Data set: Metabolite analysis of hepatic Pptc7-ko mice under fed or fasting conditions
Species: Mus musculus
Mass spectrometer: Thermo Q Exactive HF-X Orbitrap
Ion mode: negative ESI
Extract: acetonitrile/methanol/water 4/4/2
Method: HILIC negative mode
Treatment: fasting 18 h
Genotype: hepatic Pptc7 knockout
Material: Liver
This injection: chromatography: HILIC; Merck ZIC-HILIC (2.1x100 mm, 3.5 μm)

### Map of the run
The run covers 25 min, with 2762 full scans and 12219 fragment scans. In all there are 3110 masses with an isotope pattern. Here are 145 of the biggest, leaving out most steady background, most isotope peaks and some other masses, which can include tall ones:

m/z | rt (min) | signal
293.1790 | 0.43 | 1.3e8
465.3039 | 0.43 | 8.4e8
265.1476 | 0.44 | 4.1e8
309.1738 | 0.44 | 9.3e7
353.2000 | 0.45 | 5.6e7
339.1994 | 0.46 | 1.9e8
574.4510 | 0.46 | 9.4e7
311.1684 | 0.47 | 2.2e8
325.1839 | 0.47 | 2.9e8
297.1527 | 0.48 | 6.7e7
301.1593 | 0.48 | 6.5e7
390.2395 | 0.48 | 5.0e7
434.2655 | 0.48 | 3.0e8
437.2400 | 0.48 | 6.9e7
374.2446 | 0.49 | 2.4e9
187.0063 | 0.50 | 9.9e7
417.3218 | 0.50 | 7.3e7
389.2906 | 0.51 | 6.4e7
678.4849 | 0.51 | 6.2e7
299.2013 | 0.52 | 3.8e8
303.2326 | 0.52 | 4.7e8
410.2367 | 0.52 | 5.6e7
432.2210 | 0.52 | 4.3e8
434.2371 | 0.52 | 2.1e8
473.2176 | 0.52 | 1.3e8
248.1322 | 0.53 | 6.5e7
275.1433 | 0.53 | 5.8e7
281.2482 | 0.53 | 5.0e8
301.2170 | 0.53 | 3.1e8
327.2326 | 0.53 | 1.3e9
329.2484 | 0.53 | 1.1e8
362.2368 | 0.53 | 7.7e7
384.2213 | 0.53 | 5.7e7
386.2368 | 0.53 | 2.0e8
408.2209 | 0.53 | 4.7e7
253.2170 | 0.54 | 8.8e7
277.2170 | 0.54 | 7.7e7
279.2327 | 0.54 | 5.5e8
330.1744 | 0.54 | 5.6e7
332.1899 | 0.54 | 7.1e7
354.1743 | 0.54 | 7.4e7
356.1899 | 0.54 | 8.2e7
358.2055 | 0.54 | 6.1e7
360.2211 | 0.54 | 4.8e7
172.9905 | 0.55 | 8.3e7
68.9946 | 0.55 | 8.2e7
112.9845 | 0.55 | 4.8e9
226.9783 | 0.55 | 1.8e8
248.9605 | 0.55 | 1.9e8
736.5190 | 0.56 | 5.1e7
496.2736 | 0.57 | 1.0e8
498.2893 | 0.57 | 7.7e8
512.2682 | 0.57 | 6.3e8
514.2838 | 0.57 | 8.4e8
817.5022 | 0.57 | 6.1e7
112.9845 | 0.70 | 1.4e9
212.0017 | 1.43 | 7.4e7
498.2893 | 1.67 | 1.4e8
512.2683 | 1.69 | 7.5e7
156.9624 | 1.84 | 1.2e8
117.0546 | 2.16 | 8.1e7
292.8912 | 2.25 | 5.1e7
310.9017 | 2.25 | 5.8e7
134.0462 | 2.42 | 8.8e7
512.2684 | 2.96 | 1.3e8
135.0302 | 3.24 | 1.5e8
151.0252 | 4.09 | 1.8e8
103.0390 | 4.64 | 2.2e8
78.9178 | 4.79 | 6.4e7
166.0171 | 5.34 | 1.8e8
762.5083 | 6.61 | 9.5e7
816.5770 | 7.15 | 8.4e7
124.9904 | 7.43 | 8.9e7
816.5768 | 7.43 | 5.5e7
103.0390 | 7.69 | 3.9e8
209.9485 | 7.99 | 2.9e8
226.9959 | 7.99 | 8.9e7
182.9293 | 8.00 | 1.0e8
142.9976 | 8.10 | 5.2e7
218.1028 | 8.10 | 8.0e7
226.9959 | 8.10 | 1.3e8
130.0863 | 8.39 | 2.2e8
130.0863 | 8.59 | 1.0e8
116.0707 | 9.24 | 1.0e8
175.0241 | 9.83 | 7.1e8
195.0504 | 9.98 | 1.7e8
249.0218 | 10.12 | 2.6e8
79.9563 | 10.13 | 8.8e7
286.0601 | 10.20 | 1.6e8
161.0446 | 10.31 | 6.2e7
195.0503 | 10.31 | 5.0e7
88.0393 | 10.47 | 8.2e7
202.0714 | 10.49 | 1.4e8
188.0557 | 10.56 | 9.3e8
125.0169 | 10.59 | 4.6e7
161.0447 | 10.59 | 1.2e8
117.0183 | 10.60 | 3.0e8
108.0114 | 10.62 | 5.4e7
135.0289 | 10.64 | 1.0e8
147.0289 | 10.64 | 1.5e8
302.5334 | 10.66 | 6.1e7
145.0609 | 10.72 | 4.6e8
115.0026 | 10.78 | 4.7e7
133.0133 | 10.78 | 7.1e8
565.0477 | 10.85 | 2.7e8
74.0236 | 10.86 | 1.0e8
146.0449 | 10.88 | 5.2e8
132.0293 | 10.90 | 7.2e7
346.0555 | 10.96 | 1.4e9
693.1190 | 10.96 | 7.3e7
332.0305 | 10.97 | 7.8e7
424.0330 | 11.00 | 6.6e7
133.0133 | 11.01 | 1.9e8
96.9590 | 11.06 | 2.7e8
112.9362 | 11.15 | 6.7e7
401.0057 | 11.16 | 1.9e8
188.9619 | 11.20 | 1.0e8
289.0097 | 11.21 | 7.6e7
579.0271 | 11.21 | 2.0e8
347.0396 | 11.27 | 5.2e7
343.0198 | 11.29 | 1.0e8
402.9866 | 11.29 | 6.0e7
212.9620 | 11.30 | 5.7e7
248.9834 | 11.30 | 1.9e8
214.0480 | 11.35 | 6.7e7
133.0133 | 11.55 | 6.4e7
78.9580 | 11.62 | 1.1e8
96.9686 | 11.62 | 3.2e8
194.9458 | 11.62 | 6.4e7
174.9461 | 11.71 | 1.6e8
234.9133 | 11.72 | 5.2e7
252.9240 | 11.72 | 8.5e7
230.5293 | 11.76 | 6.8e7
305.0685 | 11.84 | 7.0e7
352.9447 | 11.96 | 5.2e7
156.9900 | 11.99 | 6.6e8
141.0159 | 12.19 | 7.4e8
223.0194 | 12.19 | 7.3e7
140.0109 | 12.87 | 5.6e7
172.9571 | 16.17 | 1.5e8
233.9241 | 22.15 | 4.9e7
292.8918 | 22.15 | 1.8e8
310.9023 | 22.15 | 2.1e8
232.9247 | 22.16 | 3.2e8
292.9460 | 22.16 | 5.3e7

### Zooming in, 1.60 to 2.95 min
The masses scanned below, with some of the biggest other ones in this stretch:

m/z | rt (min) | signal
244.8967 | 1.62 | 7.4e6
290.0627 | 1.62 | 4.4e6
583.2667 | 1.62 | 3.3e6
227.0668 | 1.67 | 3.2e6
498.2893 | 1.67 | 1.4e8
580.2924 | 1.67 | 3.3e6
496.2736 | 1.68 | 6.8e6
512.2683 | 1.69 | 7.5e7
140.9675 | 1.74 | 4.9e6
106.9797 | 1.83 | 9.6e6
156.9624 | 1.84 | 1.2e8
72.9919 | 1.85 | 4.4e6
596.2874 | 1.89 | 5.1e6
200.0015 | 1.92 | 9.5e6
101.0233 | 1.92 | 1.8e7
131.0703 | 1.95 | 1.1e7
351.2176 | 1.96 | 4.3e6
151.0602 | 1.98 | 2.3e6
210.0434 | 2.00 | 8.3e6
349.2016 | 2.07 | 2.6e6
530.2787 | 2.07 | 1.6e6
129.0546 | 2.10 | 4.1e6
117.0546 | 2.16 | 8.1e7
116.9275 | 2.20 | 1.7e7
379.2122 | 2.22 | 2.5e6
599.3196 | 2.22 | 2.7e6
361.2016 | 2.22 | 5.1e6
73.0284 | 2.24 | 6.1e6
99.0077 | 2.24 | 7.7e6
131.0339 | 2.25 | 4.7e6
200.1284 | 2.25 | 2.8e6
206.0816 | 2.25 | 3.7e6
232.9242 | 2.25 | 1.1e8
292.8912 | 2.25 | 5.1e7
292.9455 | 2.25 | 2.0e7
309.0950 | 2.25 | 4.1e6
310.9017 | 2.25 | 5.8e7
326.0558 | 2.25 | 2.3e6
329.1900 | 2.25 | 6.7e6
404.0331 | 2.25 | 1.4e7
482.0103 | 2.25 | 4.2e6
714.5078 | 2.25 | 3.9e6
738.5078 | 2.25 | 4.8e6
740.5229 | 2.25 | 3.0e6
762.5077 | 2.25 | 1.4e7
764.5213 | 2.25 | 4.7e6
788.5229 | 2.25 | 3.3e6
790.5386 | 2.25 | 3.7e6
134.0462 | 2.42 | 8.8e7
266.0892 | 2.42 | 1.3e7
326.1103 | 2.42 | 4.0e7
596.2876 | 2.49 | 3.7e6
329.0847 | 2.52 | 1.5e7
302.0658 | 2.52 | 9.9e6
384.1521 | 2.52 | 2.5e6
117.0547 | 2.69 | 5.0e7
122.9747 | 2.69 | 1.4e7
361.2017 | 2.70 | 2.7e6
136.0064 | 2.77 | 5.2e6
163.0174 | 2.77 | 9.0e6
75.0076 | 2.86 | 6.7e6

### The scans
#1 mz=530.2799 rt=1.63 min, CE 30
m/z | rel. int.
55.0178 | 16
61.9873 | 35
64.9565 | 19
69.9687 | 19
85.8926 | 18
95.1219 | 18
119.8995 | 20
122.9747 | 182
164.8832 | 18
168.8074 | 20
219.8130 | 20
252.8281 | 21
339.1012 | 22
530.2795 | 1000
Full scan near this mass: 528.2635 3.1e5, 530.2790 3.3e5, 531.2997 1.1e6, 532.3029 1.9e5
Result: Formula candidates: C26H44NO8S-, score 0.09.

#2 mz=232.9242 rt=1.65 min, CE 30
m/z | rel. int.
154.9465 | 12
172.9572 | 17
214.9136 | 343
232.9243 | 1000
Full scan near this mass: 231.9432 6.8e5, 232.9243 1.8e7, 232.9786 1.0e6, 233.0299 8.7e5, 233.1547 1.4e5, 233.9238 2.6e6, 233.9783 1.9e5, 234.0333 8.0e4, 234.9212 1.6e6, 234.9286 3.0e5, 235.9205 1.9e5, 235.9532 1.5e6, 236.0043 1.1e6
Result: Likely inorganic or metal-containing ion. Estimated probability 0.80.

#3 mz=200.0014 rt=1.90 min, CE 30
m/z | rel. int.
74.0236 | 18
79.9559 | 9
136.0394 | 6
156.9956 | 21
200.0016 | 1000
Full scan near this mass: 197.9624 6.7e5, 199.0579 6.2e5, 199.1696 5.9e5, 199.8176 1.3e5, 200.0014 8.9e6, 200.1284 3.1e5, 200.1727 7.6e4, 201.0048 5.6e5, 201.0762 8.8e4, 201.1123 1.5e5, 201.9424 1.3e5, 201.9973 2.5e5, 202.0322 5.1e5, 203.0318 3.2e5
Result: Ion C7H6NO4S-, likely [M-H]- of C7H7NO4S; structure open. Estimated probability 0.94. Likely class: Benzene and substituted derivatives.
Peak assignments:
136.0394 C7H6NO2- (O2S lost)
156.9956 C6H5O3S- (HNCO lost)
200.0016 precursor
Structure candidates for C7H7NO4S [M-H]-, most likely first:
3-carbamoylbenzene-1-sulfonic acid, NC(=O)c1cccc(S(=O)(=O)O)c1: 11%
2-carbamoylbenzenesulfonic acid, NC(=O)c1ccccc1S(=O)(=O)O: 6%
none of these: 83%

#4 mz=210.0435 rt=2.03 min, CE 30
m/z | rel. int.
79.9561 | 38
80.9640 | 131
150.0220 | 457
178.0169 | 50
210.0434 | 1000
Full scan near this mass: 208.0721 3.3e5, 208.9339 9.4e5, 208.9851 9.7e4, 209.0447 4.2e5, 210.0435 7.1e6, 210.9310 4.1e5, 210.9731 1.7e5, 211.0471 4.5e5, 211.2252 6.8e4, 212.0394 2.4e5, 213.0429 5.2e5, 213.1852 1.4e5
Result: Composition C6H12NO5S-; not identified further. Estimated probability 1.00. Likely class: Carboxylic acids and derivatives.
Peak assignments:
80.9640 HO3S-
150.0220 C4H8NO3S- (C2H4O2 lost)
178.0169 C5H8NO4S- (CH4O lost)
210.0434 precursor

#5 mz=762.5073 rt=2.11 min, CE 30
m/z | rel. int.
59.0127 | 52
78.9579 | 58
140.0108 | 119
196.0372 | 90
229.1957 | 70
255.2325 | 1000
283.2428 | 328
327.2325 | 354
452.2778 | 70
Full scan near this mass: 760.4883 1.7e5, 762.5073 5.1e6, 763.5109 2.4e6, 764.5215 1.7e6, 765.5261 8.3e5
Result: phosphatidylethanolamine; PE 16:0_22:6; C43H74NO8P; [M-H]-.
Peak assignments:
59.0127 C2H3O2-
78.9579 O3P-
140.0108 C2H7NO4P-
196.0372 C5H11NO5P-
229.1957 C17H25-
255.2325 C16H31O2-
283.2428 C21H31-
327.2325 C22H31O2-
452.2778 C28H38NO4-

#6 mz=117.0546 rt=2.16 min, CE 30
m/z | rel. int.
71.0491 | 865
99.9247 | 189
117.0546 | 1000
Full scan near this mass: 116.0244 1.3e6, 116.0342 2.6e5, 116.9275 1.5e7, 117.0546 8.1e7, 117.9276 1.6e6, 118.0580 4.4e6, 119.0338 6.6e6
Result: Composition C5H9O3-; not identified further. Estimated probability 0.92.
Peak assignments:
71.0491 C4H7O- (CH2O2 lost)
117.0546 precursor

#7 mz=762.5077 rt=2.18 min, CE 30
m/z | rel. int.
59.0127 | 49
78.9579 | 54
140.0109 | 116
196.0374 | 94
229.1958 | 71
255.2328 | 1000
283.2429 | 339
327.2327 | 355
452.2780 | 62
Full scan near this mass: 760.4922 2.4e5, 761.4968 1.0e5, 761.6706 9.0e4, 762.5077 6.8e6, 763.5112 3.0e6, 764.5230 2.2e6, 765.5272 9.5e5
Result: phosphatidylethanolamine; PE 16:0_22:6; C43H74NO8P; [M-H]-. Chain lengths come from the fragments; sn-positions and double-bond positions are open.
Peak assignments:
59.0127 C2H3O2-
78.9579 O3P-
140.0109 C2H7NO4P-
196.0374 C5H11NO5P-
229.1958 C17H25-
452.2780 C28H38NO4-

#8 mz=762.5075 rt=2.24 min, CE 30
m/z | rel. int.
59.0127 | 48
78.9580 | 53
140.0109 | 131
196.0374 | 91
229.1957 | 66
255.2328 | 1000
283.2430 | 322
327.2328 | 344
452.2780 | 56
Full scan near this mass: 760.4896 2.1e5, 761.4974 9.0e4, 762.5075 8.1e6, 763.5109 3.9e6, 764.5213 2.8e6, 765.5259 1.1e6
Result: PE 16:0_22:6, C43H74NO8P, [M-H]-; phosphatidylethanolamine by its class-specific fragments.
Peak assignments:
59.0127 C2H3O2-
78.9580 O3P-
140.0109 C2H7NO4P-
196.0374 C5H11NO5P-
229.1957 C17H25-
452.2780 C28H38NO4-

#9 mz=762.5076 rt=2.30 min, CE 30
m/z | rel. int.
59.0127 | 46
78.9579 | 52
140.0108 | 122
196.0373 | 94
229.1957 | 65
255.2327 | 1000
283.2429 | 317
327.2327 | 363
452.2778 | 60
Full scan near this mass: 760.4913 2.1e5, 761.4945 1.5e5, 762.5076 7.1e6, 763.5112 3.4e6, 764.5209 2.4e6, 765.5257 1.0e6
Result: phosphatidylethanolamine; PE 16:0_22:6; C43H74NO8P; [M-H]-. Chain lengths come from the fragments; sn-positions and double-bond positions are open.
Peak assignments:
59.0127 C2H3O2-
78.9579 O3P-
140.0108 C2H7NO4P-
196.0373 C5H11NO5P-
229.1957 C17H25-
452.2778 C28H38NO4-

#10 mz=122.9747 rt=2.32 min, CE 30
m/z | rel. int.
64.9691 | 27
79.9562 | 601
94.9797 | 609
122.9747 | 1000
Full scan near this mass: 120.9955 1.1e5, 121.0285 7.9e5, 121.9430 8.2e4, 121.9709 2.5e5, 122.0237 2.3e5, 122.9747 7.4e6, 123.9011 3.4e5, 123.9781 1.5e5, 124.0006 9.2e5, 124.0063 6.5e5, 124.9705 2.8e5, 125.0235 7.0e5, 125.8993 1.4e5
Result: Ion C2H3O4S-, likely [M-H]- of C2H4O4S; structure open. Estimated probability 1.00. Likely class: Organic sulfonic acids and derivatives.
Peak assignments:
64.9691 HO2S- (C2H2O2 lost)
94.9797 CH3O3S- (CO lost)
122.9747 precursor
Structure candidates for C2H4O4S [M-H]-, most likely first:
Sulfoacetaldehyde, O=CCS(=O)(=O)O: 39%
oxirane-2-sulfonic acid, O=S(=O)(O)C1CO1: 4%
none of these: 57%

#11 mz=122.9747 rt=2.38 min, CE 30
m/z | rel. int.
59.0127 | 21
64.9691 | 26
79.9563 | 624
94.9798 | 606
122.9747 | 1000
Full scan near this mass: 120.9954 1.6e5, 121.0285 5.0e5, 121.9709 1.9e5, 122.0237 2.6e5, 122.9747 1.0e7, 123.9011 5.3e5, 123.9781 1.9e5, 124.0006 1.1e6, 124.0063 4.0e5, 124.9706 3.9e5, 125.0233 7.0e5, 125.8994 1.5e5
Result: Ion C2H3O4S-, likely [M-H]- of C2H4O4S; structure open. Estimated probability 1.00. Likely class: Organic sulfonic acids and derivatives.
Peak assignments:
64.9691 HO2S- (C2H2O2 lost)
94.9798 CH3O3S- (CO lost)
122.9747 precursor
Structure candidates for C2H4O4S [M-H]-, most likely first:
Sulfoacetaldehyde, O=CCS(=O)(=O)O: 39%
oxirane-2-sulfonic acid, O=S(=O)(O)C1CO1: 4%
none of these: 57%

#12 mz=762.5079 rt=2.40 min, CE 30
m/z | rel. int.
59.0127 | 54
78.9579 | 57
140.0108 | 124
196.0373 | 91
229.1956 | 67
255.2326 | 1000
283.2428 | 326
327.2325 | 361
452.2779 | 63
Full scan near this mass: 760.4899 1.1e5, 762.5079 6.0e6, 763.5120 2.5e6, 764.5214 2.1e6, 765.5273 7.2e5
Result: [M-H]- of PE 16:0_22:6, C43H74NO8P (rule-based lipid annotation).
Peak assignments:
59.0127 C2H3O2-
78.9579 O3P-
140.0108 C2H7NO4P-
196.0373 C5H11NO5P-
229.1956 C17H25-
255.2326 C16H31O2-
283.2428 C21H31-
327.2325 C22H31O2-
452.2779 C28H38NO4-

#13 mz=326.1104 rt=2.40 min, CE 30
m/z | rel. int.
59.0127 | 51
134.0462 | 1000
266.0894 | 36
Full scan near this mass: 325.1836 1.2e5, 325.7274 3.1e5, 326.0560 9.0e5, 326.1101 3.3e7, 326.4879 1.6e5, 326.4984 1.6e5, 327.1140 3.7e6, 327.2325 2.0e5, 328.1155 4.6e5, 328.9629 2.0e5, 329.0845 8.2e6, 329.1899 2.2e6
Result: Likely Adenosine, Nc1ncnc2c1ncn2C1OC(CO)C(O)C1O (C10H13N5O4, [M+CH3COO]-). Estimated probability 0.72. Likely class: Purine nucleosides.
Peak assignments:
59.0127 C2H3O2-
134.0462 C5H4N5- deprotonated adenine
Structure candidates for C10H13N5O4 [M+CH3COO]-, most likely first:
Adenosine, Nc1ncnc2c1ncn2C1OC(CO)C(O)C1O: 72%
none of these: 28%

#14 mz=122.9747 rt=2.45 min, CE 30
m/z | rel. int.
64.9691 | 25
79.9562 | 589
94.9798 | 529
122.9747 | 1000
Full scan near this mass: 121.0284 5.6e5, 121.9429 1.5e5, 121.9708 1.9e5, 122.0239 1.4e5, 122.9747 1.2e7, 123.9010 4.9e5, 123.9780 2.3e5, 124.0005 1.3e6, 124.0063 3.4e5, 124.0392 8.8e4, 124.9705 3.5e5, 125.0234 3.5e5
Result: Ion C2H3O4S-, likely [M-H]- of C2H4O4S; structure open. Estimated probability 1.00. Likely class: Organic sulfonic acids and derivatives.
Peak assignments:
64.9691 HO2S- (C2H2O2 lost)
94.9798 CH3O3S- (CO lost)
122.9747 precursor
Structure candidates for C2H4O4S [M-H]-, most likely first:
Sulfoacetaldehyde, O=CCS(=O)(=O)O: 39%
oxirane-2-sulfonic acid, O=S(=O)(O)C1CO1: 4%
none of these: 57%

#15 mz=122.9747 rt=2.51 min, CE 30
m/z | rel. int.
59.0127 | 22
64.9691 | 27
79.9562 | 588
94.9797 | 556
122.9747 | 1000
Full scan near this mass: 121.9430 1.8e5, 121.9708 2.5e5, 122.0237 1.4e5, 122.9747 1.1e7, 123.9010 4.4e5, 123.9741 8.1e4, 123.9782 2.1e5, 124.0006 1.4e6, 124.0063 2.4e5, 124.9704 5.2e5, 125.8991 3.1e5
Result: Ion C2H3O4S-, likely [M-H]- of C2H4O4S; structure open. Estimated probability 1.00. Likely class: Organic sulfonic acids and derivatives.
Peak assignments:
64.9691 HO2S- (C2H2O2 lost)
94.9797 CH3O3S- (CO lost)
122.9747 precursor
Structure candidates for C2H4O4S [M-H]-, most likely first:
Sulfoacetaldehyde, O=CCS(=O)(=O)O: 39%
oxirane-2-sulfonic acid, O=S(=O)(O)C1CO1: 4%
none of these: 57%

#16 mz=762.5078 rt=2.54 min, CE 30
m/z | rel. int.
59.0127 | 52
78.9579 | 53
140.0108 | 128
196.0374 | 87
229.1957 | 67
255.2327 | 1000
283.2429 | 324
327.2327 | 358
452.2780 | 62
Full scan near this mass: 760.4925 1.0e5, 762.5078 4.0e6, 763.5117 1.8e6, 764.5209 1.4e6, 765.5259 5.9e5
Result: phosphatidylethanolamine; PE 16:0_22:6; C43H74NO8P; [M-H]-.
Peak assignments:
59.0127 C2H3O2-
78.9579 O3P-
140.0108 C2H7NO4P-
196.0374 C5H11NO5P-
229.1957 C17H25-
452.2780 C28H38NO4-

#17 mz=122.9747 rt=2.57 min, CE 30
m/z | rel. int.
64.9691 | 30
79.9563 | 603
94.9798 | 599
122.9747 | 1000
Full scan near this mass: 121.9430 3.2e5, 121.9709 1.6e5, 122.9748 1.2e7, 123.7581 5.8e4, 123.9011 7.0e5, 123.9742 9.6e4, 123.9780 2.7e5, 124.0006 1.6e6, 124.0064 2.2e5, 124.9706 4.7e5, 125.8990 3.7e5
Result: Ion C2H3O4S-, likely [M-H]- of C2H4O4S; structure open. Estimated probability 1.00. Likely class: Organic sulfonic acids and derivatives.
Peak assignments:
64.9691 HO2S- (C2H2O2 lost)
94.9798 CH3O3S- (CO lost)
122.9747 precursor
Structure candidates for C2H4O4S [M-H]-, most likely first:
Sulfoacetaldehyde, O=CCS(=O)(=O)O: 39%
oxirane-2-sulfonic acid, O=S(=O)(O)C1CO1: 4%
none of these: 57%

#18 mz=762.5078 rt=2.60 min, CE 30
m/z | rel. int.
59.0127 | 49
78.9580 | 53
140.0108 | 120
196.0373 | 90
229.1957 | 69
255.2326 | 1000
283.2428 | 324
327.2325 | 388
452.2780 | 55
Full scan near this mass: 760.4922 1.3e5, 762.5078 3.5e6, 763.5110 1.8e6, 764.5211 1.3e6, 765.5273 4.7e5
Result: Lipid: PE 16:0_22:6 (C43H74NO8P, [M-H]-). Double-bond positions are not determined.
Peak assignments:
59.0127 C2H3O2-
78.9580 O3P-
140.0108 C2H7NO4P-
196.0373 C5H11NO5P-
229.1957 C17H25-
255.2326 C16H31O2-
283.2428 C21H31-
327.2325 C22H31O2-
452.2780 C28H38NO4-

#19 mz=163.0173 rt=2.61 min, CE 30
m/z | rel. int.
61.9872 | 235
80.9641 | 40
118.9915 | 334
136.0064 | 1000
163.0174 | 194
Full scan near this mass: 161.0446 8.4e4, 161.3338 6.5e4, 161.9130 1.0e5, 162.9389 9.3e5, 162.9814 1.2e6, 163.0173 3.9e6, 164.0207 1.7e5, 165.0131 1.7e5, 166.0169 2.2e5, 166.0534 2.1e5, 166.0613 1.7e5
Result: Composition C4H7N2O3S-; not identified further. Estimated probability 0.99.
Peak assignments:
118.9915 C2H3N2O2S- (C2H4O lost)
136.0064 C3H6NO3S- (HCN lost)
163.0174 precursor

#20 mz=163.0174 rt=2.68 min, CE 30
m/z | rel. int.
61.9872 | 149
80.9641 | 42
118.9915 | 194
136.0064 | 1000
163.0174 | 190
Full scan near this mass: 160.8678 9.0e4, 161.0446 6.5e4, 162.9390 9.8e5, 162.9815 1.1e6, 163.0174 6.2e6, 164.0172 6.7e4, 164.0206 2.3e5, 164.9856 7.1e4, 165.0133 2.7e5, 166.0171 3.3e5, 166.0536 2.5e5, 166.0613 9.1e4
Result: Composition C4H7N2O3S-; not identified further. Estimated probability 0.99.
Peak assignments:
80.9641 HO3S- (C4H6N2 lost)
118.9915 C2H3N2O2S- (C2H4O lost)
136.0064 C3H6NO3S- (HCN lost)
163.0174 precursor

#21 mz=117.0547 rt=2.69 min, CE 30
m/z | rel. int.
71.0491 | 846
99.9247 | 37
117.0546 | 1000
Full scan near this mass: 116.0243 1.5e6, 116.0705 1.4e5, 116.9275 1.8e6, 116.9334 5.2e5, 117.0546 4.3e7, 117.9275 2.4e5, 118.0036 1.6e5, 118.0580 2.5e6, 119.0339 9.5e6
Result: Composition C5H9O3-; not identified further. Estimated probability 1.00. Likely class: Fatty Acyls.
Peak assignments:
71.0491 C4H7O- (CH2O2 lost)
117.0546 precursor

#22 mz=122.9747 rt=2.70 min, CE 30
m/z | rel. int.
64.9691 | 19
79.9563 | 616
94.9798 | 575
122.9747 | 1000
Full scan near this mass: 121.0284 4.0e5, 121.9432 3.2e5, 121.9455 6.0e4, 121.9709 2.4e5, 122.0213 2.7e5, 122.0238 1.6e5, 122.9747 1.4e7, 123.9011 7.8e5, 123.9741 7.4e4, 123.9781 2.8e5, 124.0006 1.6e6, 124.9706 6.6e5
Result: Ion C2H3O4S-, likely [M-H]- of C2H4O4S; structure open. Estimated probability 1.00. Likely class: Organic sulfonic acids and derivatives.
Peak assignments:
94.9798 CH3O3S- (CO lost)
122.9747 precursor
Structure candidates for C2H4O4S [M-H]-, most likely first:
Sulfoacetaldehyde, O=CCS(=O)(=O)O: 39%
oxirane-2-sulfonic acid, O=S(=O)(O)C1CO1: 4%
none of these: 57%

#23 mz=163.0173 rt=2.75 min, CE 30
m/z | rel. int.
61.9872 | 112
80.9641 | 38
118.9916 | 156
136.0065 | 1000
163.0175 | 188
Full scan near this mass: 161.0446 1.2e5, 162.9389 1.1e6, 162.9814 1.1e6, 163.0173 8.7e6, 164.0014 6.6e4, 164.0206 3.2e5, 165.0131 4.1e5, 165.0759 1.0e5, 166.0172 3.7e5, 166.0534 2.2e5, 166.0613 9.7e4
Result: Composition C4H7N2O3S-; not identified further. Estimated probability 0.99.
Peak assignments:
118.9916 C2H3N2O2S- (C2H4O lost)
136.0065 C3H6NO3S- (HCN lost)
163.0175 precursor

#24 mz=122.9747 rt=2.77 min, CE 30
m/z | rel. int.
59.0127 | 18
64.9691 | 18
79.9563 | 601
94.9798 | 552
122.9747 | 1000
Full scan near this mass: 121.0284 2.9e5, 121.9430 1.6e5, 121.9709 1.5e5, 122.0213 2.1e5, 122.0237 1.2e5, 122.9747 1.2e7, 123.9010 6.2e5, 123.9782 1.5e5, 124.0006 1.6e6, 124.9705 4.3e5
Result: Ion C2H3O4S-, likely [M-H]- of C2H4O4S; structure open. Estimated probability 1.00. Likely class: Organic sulfonic acids and derivatives.
Peak assignments:
94.9798 CH3O3S- (CO lost)
122.9747 precursor
Structure candidates for C2H4O4S [M-H]-, most likely first:
Sulfoacetaldehyde, O=CCS(=O)(=O)O: 39%
oxirane-2-sulfonic acid, O=S(=O)(O)C1CO1: 4%
none of these: 57%

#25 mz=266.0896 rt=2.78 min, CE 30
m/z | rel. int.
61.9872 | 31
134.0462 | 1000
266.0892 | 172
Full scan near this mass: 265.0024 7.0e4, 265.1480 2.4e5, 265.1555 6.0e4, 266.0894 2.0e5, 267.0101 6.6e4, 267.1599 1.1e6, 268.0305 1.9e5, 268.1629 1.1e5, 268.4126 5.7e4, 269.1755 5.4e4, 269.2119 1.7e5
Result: This mass peaks at the same time as that of scan 13, and the two masses fit one molecule, C10H13N5O4, as [M+CH3COO]- there and [M-H]- here. So this ion is probably C10H12N5O4-.
Peak assignments:
134.0462 C5H4N5-
266.0892 precursor
Structure candidates for C10H13N5O4 [M-H]-, most likely first:
Adenosine, Nc1ncnc2c1ncn2C1OC(CO)C(O)C1O: 38%
2-(hydroxymethyl)-5-(2-imino-1H-purin-9-yl)oxolane-3,4-diol, N=c1nc2c(c[nH]1)ncn2C1OC(CO)C(O)C1O: 8%
Nc1nncc2c1ncn2C1OC(CO)C(O)C1O: 5%
none of these: 49%

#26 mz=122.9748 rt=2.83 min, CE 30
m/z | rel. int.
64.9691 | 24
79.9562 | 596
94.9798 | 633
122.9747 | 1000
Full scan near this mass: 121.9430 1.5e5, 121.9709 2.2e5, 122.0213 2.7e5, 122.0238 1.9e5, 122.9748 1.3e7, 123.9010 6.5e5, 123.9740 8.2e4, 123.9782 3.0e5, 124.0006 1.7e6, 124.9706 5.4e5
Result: Ion C2H3O4S-, likely [M-H]- of C2H4O4S; structure open. Estimated probability 1.00. Likely class: Organic sulfonic acids and derivatives.
Peak assignments:
94.9798 CH3O3S- (CO lost)
122.9747 precursor
Structure candidates for C2H4O4S [M-H]-, most likely first:
Sulfoacetaldehyde, O=CCS(=O)(=O)O: 39%
oxirane-2-sulfonic acid, O=S(=O)(O)C1CO1: 4%
none of these: 57%

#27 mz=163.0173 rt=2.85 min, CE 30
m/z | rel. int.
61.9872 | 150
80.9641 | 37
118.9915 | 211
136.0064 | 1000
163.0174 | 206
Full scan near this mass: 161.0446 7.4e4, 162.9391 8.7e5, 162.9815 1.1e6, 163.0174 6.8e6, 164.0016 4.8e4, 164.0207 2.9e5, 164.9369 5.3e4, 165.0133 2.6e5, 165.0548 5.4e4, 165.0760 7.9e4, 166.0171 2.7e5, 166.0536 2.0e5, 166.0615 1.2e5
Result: Composition C4H7N2O3S-; not identified further. Estimated probability 0.99.
Peak assignments:
118.9915 C2H3N2O2S- (C2H4O lost)
136.0064 C3H6NO3S- (HCN lost)
163.0174 precursor

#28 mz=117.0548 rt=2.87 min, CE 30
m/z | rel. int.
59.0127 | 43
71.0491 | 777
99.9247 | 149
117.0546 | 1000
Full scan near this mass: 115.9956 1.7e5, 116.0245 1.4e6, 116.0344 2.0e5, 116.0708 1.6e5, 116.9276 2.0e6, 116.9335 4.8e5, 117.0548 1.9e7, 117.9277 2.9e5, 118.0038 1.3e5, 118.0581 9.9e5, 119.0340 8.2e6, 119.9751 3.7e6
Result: Composition C5H9O3-; not identified further. Estimated probability 1.00. Likely class: Fatty Acyls.
Peak assignments:
59.0127 C2H3O2- (C3H6O lost)
71.0491 C4H7O- (CH2O2 lost)
117.0546 precursor

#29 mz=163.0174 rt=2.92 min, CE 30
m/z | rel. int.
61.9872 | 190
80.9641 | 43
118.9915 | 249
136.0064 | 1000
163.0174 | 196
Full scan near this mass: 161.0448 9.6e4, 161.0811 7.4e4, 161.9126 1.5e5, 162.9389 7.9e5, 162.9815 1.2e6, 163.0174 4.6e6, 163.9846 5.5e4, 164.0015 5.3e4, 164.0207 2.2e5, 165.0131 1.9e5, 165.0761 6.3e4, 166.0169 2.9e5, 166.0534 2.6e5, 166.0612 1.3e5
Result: Composition C4H7N2O3S-; not identified further. Estimated probability 0.99.
Peak assignments:
80.9641 HO3S- (C4H6N2 lost)
118.9915 C2H3N2O2S- (C2H4O lost)
136.0064 C3H6NO3S- (HCN lost)
163.0174 precursor

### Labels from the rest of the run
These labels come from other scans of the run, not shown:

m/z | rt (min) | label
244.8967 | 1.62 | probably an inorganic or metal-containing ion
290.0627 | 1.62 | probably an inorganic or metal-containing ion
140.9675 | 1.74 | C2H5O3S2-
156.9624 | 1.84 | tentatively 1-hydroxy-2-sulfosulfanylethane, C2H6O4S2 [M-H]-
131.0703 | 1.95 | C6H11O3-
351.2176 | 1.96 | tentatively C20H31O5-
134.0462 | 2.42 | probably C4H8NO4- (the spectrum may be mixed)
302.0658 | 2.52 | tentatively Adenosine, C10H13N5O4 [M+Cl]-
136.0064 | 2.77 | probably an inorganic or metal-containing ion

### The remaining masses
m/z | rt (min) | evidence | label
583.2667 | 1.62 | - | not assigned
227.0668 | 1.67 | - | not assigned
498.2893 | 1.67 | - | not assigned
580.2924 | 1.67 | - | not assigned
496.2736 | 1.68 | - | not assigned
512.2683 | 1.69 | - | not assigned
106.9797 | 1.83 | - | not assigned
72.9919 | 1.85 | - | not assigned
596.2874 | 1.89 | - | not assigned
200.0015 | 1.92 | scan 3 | probably C7H7NO4S [M-H]-
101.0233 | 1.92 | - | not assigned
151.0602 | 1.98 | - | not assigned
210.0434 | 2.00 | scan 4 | C6H12NO5S-
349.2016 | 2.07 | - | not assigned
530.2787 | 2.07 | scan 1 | not assigned
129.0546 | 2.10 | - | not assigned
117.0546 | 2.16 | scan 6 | C5H9O3-
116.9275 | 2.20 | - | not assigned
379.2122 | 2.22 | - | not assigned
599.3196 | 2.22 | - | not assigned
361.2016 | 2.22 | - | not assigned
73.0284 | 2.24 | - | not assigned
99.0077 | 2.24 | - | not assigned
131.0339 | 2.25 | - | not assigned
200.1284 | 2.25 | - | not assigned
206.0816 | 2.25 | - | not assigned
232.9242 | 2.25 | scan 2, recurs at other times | probably an inorganic or metal-containing ion (perhaps background, or a peak's tail)
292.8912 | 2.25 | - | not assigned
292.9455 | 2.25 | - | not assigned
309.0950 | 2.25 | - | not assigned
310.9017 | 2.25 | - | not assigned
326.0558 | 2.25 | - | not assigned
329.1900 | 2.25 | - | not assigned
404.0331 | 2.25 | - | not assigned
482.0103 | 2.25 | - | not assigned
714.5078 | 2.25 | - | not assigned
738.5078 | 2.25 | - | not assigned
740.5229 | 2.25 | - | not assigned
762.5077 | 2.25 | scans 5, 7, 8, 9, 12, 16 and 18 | PE 16:0_22:6, C43H74NO8P [M-H]-
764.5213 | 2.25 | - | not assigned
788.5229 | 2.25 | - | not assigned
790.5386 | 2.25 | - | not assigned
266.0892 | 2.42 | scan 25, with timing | probably [M-H]- of the molecule that gives 326.1103 (likely Adenosine)
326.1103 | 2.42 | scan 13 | likely Adenosine, C10H13N5O4 [M+CH3COO]-
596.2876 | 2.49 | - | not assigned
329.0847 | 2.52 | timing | probably [M+NO3]- of the molecule that gives 302.0658 (tentatively Adenosine)
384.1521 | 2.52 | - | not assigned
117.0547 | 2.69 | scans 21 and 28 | C5H9O3-
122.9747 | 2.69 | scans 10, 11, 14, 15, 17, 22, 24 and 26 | probably C2H4O4S [M-H]-
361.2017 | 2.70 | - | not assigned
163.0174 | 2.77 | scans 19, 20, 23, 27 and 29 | C4H7N2O3S-
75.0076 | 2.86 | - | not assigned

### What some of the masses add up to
- At 2.42 min, 2 masses probably come from one molecule, likely Adenosine (C10H13N5O4): 326.1103 [M+CH3COO]- and 266.0892 [M-H]-.
- At 2.52 min, 2 masses probably come from one molecule, tentatively Adenosine (C10H13N5O4): 302.0658 [M+Cl]- and 329.0847 [M+NO3]-.